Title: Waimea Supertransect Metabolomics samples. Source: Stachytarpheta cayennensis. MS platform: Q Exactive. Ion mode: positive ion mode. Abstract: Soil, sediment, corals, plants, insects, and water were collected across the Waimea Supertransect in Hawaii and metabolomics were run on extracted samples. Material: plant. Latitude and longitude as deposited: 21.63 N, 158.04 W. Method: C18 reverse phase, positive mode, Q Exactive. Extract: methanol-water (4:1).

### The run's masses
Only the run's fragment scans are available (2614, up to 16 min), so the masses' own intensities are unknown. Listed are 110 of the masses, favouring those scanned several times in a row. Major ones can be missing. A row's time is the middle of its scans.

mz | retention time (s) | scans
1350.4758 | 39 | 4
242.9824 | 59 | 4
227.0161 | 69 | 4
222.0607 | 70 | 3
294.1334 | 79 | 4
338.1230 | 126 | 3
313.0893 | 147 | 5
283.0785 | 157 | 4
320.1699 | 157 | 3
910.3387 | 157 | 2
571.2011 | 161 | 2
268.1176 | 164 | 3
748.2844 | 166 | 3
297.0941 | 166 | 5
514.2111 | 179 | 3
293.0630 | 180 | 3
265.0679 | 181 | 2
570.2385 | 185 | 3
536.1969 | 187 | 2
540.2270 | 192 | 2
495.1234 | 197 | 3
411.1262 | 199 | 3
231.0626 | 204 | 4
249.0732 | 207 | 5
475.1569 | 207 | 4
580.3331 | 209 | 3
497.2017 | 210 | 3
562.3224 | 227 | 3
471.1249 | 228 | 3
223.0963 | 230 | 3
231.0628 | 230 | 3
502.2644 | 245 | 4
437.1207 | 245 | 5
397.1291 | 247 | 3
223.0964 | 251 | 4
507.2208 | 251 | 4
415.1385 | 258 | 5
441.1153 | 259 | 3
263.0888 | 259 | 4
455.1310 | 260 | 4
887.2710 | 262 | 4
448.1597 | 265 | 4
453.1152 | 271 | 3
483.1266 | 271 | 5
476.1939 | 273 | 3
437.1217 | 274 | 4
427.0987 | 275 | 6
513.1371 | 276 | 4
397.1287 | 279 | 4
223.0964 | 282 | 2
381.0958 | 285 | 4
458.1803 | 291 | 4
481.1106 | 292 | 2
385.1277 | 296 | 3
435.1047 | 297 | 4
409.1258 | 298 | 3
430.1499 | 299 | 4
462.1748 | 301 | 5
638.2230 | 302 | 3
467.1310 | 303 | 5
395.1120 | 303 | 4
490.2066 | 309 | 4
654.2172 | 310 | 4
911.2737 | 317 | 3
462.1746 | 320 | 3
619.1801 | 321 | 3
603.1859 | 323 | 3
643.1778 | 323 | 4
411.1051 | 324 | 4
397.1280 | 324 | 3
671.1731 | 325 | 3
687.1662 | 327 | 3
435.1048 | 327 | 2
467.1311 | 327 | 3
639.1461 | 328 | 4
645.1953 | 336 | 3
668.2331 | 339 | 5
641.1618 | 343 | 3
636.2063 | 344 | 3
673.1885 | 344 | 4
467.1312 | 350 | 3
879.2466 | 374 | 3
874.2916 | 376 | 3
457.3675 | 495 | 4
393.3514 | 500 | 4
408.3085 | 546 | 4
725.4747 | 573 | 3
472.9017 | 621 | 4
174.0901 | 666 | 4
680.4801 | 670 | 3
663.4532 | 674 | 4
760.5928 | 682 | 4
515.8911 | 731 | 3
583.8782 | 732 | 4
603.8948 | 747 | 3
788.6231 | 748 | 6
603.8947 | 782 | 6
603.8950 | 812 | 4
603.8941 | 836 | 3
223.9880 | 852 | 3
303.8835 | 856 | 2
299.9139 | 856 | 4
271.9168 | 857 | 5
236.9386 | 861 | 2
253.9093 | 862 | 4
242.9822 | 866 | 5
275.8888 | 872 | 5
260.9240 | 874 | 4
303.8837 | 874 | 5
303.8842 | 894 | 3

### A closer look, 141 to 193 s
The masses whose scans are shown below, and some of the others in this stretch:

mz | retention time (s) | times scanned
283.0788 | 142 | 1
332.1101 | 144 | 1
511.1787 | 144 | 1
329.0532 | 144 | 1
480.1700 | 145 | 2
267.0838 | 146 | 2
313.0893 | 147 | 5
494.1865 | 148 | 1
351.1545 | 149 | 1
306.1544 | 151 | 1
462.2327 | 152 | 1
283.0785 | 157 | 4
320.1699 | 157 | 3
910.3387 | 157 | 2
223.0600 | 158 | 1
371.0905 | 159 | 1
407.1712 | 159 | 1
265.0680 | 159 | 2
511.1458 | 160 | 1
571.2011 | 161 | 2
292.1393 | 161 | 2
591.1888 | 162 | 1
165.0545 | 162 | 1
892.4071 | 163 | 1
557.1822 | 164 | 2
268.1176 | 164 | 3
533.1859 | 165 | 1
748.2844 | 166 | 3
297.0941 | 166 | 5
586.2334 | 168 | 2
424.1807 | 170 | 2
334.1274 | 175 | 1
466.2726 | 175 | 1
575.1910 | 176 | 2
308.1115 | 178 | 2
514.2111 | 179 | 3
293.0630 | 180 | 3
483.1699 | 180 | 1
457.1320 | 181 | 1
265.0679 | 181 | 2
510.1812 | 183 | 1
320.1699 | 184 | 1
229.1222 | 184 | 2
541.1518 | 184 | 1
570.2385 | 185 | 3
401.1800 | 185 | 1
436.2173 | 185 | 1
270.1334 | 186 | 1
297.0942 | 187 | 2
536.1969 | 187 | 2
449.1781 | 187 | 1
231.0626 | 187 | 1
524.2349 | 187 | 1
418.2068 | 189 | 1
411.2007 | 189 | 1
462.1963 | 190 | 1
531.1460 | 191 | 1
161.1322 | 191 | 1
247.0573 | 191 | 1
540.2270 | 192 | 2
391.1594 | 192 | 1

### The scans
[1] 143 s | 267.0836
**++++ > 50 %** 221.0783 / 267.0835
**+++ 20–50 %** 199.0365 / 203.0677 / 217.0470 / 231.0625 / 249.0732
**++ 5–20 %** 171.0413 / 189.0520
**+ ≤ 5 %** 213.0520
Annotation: The ion is C11H16NaO6+. This ion alone may not settle the call. (p = 0.93).
Assigned peaks:
- 189.0520: C9H10NaO3+ loss of C2H6O3
- 203.0677: C10H12NaO3+ loss of CH2O2 + H2O
- 221.0783: C10H14NaO4+ loss of CH2O2
- 249.0732: C11H14NaO5+ loss of H2O
- 267.0835: precursor

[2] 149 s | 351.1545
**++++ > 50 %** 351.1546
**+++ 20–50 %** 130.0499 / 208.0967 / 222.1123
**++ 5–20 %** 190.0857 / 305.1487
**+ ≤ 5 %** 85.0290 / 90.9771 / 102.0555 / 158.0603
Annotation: Best ion formula, uncertain: C17H23N2O6+. (p = 0.65).
Assigned peaks:
- 85.0290: C4H5O2+
- 102.0555: C4H8NO2+
- 130.0499: C5H8NO3+
- 158.0603: C10H8NO+ loss of C7H15NO5
- 208.0967: C11H14NO3+ loss of C6H9NO3
- 222.1123: C12H16NO3+ loss of C5H7NO3
- 351.1546: precursor

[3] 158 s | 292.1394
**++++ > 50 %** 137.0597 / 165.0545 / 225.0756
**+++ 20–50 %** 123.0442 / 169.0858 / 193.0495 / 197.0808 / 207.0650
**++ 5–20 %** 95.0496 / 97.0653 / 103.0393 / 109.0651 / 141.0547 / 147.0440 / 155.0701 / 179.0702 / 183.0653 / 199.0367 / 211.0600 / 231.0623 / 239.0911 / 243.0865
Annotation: Ion C12H22NO7+, likely [M+NH4]+ of C12H18O7; structure open. (p = 0.96).
Ranked candidates for C12H18O7 [M+NH4]+:
- COC(=O)C1C(OC)OC(O)C2C(C)OC(=O)CC12, p=0.10
- other, p=0.90
Assigned peaks:
- 95.0496: C6H7O+ loss of C6H15NO6
- 97.0653: C6H9O+ loss of C6H13NO6
- 103.0393: C4H7O3+ loss of C8H15NO4
- 109.0651: C7H9O+ loss of C5H13NO6
- 123.0442: C7H7O2+
- 137.0597: C8H9O2+
- 141.0547: C7H9O3+ loss of C5H13NO4
- 147.0440: C9H7O2+
- 155.0701: C8H11O3+ loss of C4H11NO4
- 165.0545: C9H9O3+
- 169.0858: C9H13O3+ loss of C3H9NO4
- 179.0702: C10H11O3+
- 183.0653: C9H11O4+
- 193.0495: C10H9O4+
- 197.0808: C10H13O4+
- 207.0650: C11H11O4+
- 211.0600: C10H11O5+
- 225.0756: C11H13O5+
- 239.0911: C12H15O5+ loss of 2 H2O + NH3
- 243.0865: C11H15O6+

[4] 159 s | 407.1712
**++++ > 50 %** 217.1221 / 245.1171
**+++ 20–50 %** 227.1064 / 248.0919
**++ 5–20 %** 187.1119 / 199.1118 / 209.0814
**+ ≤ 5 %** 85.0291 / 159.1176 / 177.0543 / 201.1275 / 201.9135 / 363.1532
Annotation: The ion is C21H27O8+. (p = 0.95).
Assigned peaks:
- 85.0291: C4H5O2+
- 159.1176: C12H15+
- 177.0543: C10H9O3+
- 187.1119: C13H15O+
- 199.1118: C14H15O+
- 201.1275: C14H17O+
- 209.0814: C11H13O4+ loss of C10H14O4
- 217.1221: C14H17O2+ loss of C7H10O6
- 227.1064: C15H15O2+ loss of C6H12O6
- 245.1171: C15H17O3+ loss of C6H10O5

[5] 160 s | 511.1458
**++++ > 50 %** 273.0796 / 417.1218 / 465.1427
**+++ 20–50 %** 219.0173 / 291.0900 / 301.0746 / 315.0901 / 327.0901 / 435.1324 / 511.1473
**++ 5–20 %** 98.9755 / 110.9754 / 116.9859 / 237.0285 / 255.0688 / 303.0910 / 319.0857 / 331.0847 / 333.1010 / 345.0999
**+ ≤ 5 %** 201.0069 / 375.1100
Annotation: Precursor loses CH2O2 to 465.1427, C6H12O6 to 331.0847. Formula: undetermined. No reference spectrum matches.

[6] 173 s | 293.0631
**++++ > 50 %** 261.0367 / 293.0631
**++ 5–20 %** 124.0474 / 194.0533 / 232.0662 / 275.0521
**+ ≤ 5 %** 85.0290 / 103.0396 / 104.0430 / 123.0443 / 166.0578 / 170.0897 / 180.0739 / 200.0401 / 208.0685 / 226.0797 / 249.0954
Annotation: The ion is C12H14NaO7+. This ion alone may not settle the call. (p = 0.97).
Assigned peaks:
- 85.0290: C4H5O2+
- 103.0396: C4H7O3+ loss of C8H7NaO4
- 123.0443: C7H7O2+ loss of C5H7NaO5
- 261.0367: C11H10NaO6+ loss of CH4O
- 293.0631: precursor

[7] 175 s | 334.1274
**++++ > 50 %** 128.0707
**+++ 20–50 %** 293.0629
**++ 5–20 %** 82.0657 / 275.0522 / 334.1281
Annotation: Small ions: 128.0707 C6H10NO2+, 82.0657 C5H8N+. Tentative formulas, best first: C17H20NO6+, score 0.22. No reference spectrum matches.

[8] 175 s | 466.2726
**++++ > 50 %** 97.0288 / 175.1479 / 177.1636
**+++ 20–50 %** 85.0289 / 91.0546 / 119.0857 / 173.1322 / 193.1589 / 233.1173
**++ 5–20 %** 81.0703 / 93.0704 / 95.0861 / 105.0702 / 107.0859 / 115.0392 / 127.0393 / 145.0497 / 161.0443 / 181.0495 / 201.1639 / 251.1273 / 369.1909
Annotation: Small ions: 145.0497 C6H9O4+, 127.0393 C6H7O3+, 119.0857 C9H11+, 115.0392 C5H7O3+, 107.0859 C8H11+, 105.0702 C8H9+, 97.0288 C5H5O2+, 95.0861 C7H11+, 93.0704 C7H9+, 91.0546 C7H7+, 85.0289 C4H5O2+, 81.0703 C6H9+. Commonly read as 91.0546 (benzyl or tropylium), though other structures fit. Formula: undetermined. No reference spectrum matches.

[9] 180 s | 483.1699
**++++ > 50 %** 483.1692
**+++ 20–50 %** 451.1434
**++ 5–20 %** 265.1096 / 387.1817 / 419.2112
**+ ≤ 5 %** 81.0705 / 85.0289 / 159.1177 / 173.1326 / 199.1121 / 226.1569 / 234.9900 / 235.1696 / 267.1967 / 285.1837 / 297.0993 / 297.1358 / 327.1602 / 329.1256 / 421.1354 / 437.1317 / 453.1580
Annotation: Small ions: 173.1326 C13H17+, 159.1177 C12H15+, 85.0289 C4H5O2+, 81.0705 C6H9+. Formula: undetermined. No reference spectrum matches.

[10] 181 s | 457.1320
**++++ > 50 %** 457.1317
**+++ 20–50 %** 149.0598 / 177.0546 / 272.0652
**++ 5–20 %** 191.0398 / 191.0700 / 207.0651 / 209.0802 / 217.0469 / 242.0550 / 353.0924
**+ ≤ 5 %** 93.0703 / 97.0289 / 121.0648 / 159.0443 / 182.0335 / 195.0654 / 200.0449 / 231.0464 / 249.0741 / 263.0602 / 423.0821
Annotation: Ion C18H26NaO12+, likely [M+Na]+ of C18H26O12; structure open. (p = 0.94).
Assigned peaks:
- 93.0703: C7H9+
- 97.0289: C5H5O2+
- 121.0648: C8H9O+
- 149.0598: C9H9O2+
- 159.0443: C10H7O2+
- 177.0546: C10H9O3+
- 191.0700: C11H11O3+
- 195.0654: C10H11O4+
- 207.0651: C11H11O4+
- 217.0469: C10H10NaO4+
- 249.0741: C11H14NaO5+
- 457.1317: precursor

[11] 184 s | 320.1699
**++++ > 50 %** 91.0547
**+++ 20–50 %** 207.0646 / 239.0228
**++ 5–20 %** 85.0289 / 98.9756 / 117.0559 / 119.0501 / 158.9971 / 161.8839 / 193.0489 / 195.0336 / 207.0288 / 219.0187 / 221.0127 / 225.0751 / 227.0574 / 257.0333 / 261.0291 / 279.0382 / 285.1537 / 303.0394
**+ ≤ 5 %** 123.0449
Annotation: Best ion formula, uncertain: C14H26NO7+. This ion alone may not settle the call.

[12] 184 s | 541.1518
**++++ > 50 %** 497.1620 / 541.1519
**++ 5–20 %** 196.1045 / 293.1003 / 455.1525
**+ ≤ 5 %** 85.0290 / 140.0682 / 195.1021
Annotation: Ion C22H30NaO14+, likely [M+Na]+ of C22H30O14; structure open.

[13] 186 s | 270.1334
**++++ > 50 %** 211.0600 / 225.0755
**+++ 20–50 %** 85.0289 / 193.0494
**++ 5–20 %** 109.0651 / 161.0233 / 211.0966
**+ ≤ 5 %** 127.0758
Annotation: Best ion formula, uncertain: C13H20NO5+. (p = 0.76).
Assigned peaks:
- 85.0289: C4H5O2+ loss of C9H15NO3
- 109.0651: C7H9O+ loss of C6H11NO4
- 127.0758: C7H11O2+ loss of C6H9NO3
- 193.0494: C10H9O4+
- 211.0600: C10H11O5+ loss of C3H9N
- 211.0966: C11H15O4+ loss of C2H5NO
- 225.0755: C11H13O5+ loss of C2H7N

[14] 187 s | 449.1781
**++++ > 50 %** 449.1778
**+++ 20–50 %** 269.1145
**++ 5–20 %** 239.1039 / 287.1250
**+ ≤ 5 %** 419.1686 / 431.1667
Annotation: Ion C21H30NaO9+, likely [M+Na]+ of C21H30O9; structure open. (p = 0.98).
Assigned peaks:
- 239.1039: C14H16NaO2+
- 269.1145: C15H18NaO3+ loss of C6H12O6
- 419.1686: C20H28NaO8+ loss of CH2O
- 449.1778: precursor

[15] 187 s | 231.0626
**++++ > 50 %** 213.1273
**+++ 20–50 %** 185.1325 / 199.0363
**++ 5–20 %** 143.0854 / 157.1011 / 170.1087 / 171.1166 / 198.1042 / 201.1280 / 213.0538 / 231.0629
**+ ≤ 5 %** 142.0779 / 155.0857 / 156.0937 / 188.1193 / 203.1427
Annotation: Ion C11H12NaO4+, likely [M+Na]+ of C11H12O4; structure open. Some main peaks are unassigned, so the spectrum may be mixed.

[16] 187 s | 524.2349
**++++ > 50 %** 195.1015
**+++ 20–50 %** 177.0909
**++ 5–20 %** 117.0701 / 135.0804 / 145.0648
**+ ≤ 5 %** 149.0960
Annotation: Ion C22H38NO13+, likely [M+NH4]+ of C22H34O13; structure open. (p = 0.99).
Assigned peaks:
- 117.0701: C9H9+
- 135.0804: C9H11O+
- 145.0648: C10H9O+
- 149.0960: C10H13O+
- 177.0909: C11H13O2+
- 195.1015: C11H15O3+

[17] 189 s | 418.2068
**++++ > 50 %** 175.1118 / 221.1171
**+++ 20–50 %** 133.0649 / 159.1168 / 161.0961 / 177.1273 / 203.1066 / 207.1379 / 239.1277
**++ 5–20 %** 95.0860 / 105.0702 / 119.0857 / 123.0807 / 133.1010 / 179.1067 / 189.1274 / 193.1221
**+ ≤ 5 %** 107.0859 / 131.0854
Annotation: Ion C19H32NO9+, likely [M+NH4]+ of C19H28O9; structure open. (p = 0.97).
Assigned peaks:
- 95.0860: C7H11+
- 105.0702: C8H9+
- 107.0859: C8H11+
- 119.0857: C9H11+
- 123.0807: C8H11O+
- 131.0854: C10H11+
- 133.0649: C9H9O+
- 133.1010: C10H13+
- 159.1168: C12H15+
- 161.0961: C11H13O+
- 175.1118: C12H15O+
- 177.1273: C12H17O+
- 179.1067: C11H15O2+
- 189.1274: C13H17O+
- 193.1221: C12H17O2+
- 203.1066: C13H15O2+
- 207.1379: C13H19O2+
- 221.1171: C13H17O3+ loss of C6H15NO6
- 239.1277: C13H19O4+ loss of C6H13NO5

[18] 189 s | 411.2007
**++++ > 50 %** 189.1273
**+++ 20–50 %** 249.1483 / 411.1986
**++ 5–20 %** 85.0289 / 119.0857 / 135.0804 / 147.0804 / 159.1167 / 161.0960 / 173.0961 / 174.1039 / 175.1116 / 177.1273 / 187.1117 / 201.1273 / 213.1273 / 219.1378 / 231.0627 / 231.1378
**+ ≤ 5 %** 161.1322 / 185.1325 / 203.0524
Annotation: Ion C21H31O8+, likely [M+H]+ of C21H30O8; structure open. (p = 0.77).
Assigned peaks:
- 85.0289: C4H5O2+
- 119.0857: C9H11+
- 135.0804: C9H11O+
- 147.0804: C10H11O+
- 159.1167: C12H15+
- 161.0960: C11H13O+
- 161.1322: C12H17+
- 173.0961: C12H13O+
- 174.1039: C12H14O+•
- 175.1116: C12H15O+
- 177.1273: C12H17O+
- 185.1325: C14H17+
- 187.1117: C13H15O+
- 189.1273: C13H17O+
- 201.1273: C14H17O+
- 213.1273: C15H17O+ loss of C6H14O7
- 219.1378: C14H19O2+ loss of C7H12O6
- 231.1378: C15H19O2+ loss of C6H12O6
- 249.1483: C15H21O3+ loss of C6H10O5
- 411.1986: precursor

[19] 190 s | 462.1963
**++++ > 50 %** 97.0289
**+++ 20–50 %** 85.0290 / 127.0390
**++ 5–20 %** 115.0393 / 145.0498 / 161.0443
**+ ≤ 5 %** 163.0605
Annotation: Ion C20H32NO11+, likely [M+NH4]+ of C20H28O11; structure open. (p = 0.96).
Assigned peaks:
- 85.0290: C4H5O2+
- 97.0289: C5H5O2+
- 115.0393: C5H7O3+
- 127.0390: C6H7O3+
- 145.0498: C6H9O4+
- 161.0443: C6H9O5+
- 163.0605: C6H11O5+

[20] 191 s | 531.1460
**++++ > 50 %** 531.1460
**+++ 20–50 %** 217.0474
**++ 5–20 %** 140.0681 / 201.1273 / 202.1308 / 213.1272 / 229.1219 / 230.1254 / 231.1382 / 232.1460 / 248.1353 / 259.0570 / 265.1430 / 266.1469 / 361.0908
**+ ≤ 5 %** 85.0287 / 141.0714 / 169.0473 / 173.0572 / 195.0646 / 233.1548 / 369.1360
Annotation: Best ion formula, uncertain: C24H28NaO12+. This scan alone may not settle the call. (p = 0.74).
Assigned peaks:
- 85.0287: C4H5O2+
- 169.0473: C6H10NaO4+
- 173.0572: C9H10NaO2+
- 201.1273: C14H17O+
- 213.1272: C15H17O+
- 217.0474: C10H10NaO4+
- 229.1219: C15H17O2+
- 231.1382: C15H19O2+
- 232.1460: C15H20O2+•
- 233.1548: C15H21O2+
- 361.0908: C16H18NaO8+ loss of C8H10O4
- 531.1460: precursor

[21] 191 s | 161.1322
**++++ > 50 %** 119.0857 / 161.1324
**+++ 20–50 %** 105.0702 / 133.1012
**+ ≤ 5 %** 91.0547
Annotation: The ion is C12H17+. (p = 1.00).
Assigned peaks:
- 91.0547: C7H7+ loss of C5H10
- 105.0702: C8H9+ loss of C4H8
- 119.0857: C9H11+ loss of C3H6
- 133.1012: C10H13+ loss of C2H4
- 161.1324: precursor

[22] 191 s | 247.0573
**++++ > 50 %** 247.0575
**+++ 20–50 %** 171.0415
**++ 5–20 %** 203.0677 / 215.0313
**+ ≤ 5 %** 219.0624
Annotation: Ion C11H12NaO5+, likely [M+Na]+ of C11H12O5; structure open. (p = 0.92).
Assigned peaks:
- 171.0415: C9H8NaO2+ loss of C2H4O3
- 203.0677: C10H12NaO3+ loss of CO2
- 215.0313: C10H8NaO4+ loss of CH4O
- 219.0624: C10H12NaO4+ loss of CO
- 247.0575: precursor

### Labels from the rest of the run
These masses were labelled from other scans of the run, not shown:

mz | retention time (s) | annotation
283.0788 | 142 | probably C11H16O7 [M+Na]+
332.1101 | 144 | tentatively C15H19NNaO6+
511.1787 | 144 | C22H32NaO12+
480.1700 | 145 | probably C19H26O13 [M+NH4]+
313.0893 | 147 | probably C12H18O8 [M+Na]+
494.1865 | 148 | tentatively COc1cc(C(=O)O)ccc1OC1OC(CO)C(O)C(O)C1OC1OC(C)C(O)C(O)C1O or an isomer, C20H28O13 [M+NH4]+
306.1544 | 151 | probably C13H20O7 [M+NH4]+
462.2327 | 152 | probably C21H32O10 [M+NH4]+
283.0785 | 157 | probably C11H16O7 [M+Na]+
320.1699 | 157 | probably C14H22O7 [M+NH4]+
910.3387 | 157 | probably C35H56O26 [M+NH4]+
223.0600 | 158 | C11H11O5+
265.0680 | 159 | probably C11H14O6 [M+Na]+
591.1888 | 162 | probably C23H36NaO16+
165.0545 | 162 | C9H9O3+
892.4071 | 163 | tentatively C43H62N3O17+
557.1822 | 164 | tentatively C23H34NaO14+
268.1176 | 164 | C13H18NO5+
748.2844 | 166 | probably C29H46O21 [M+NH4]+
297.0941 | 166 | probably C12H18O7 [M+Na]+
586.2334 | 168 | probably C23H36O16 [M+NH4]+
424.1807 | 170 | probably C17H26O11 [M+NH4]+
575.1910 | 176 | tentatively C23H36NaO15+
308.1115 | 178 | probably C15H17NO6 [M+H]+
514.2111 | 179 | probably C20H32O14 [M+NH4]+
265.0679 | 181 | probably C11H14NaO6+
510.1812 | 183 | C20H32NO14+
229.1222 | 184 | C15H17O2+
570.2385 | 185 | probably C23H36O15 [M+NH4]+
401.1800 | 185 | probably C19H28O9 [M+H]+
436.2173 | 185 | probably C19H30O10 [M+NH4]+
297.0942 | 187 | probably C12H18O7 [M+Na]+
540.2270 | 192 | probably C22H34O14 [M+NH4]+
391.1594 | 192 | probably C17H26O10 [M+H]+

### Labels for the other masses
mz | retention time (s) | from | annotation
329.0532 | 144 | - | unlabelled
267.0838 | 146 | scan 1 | probably C11H16NaO6+
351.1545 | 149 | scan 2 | tentatively C17H23N2O6+
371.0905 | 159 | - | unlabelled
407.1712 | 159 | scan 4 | C21H27O8+
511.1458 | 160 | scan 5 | unlabelled
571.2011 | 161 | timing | probably [2M+Na]+ of the molecule that gives 292.1393 (C12H18O7)
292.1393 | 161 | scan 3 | probably C12H18O7 [M+NH4]+
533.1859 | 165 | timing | probably [M+H-2H2O]+ of the molecule that gives 586.2334 (C23H36O16)
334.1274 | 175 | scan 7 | unlabelled
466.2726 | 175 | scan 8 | unlabelled
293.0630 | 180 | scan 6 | probably C12H14NaO7+
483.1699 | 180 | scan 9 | unlabelled
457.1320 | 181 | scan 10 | probably C18H26O12 [M+Na]+
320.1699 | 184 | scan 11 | tentatively C14H26NO7+
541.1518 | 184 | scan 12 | probably C22H30O14 [M+Na]+
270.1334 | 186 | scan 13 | tentatively C13H20NO5+
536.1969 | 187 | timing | probably [M+NH4]+ of the molecule that gives 541.1518 (C22H30O14)
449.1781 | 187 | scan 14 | probably C21H30O9 [M+Na]+
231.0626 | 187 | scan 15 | probably C11H12O4 [M+Na]+ (the spectrum may be mixed)
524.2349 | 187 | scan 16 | probably C22H34O13 [M+NH4]+
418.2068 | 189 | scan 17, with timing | probably [M+NH4]+ of the molecule that gives 401.1800 (C19H28O9)
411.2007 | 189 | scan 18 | probably C21H30O8 [M+H]+
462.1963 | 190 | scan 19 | probably C20H28O11 [M+NH4]+
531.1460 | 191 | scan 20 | tentatively C24H28NaO12+
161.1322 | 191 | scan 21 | C12H17+
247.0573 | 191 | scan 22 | probably C11H12O5 [M+Na]+

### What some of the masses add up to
- At 161 s, 2 masses probably come from one molecule, C12H18O7: 292.1393 [M+NH4]+ and 571.2011 [2M+Na]+.
- At 168 s, 2 masses probably come from one molecule, C23H36O16: 586.2334 [M+NH4]+ and 533.1859 [M+H-2H2O]+.
- At 184 s, 2 masses probably come from one molecule, C22H30O14: 541.1518 [M+Na]+ and 536.1969 [M+NH4]+.
- At 185 s, 2 masses probably come from one molecule, C19H28O9: 401.1800 [M+H]+ and 418.2068 [M+NH4]+.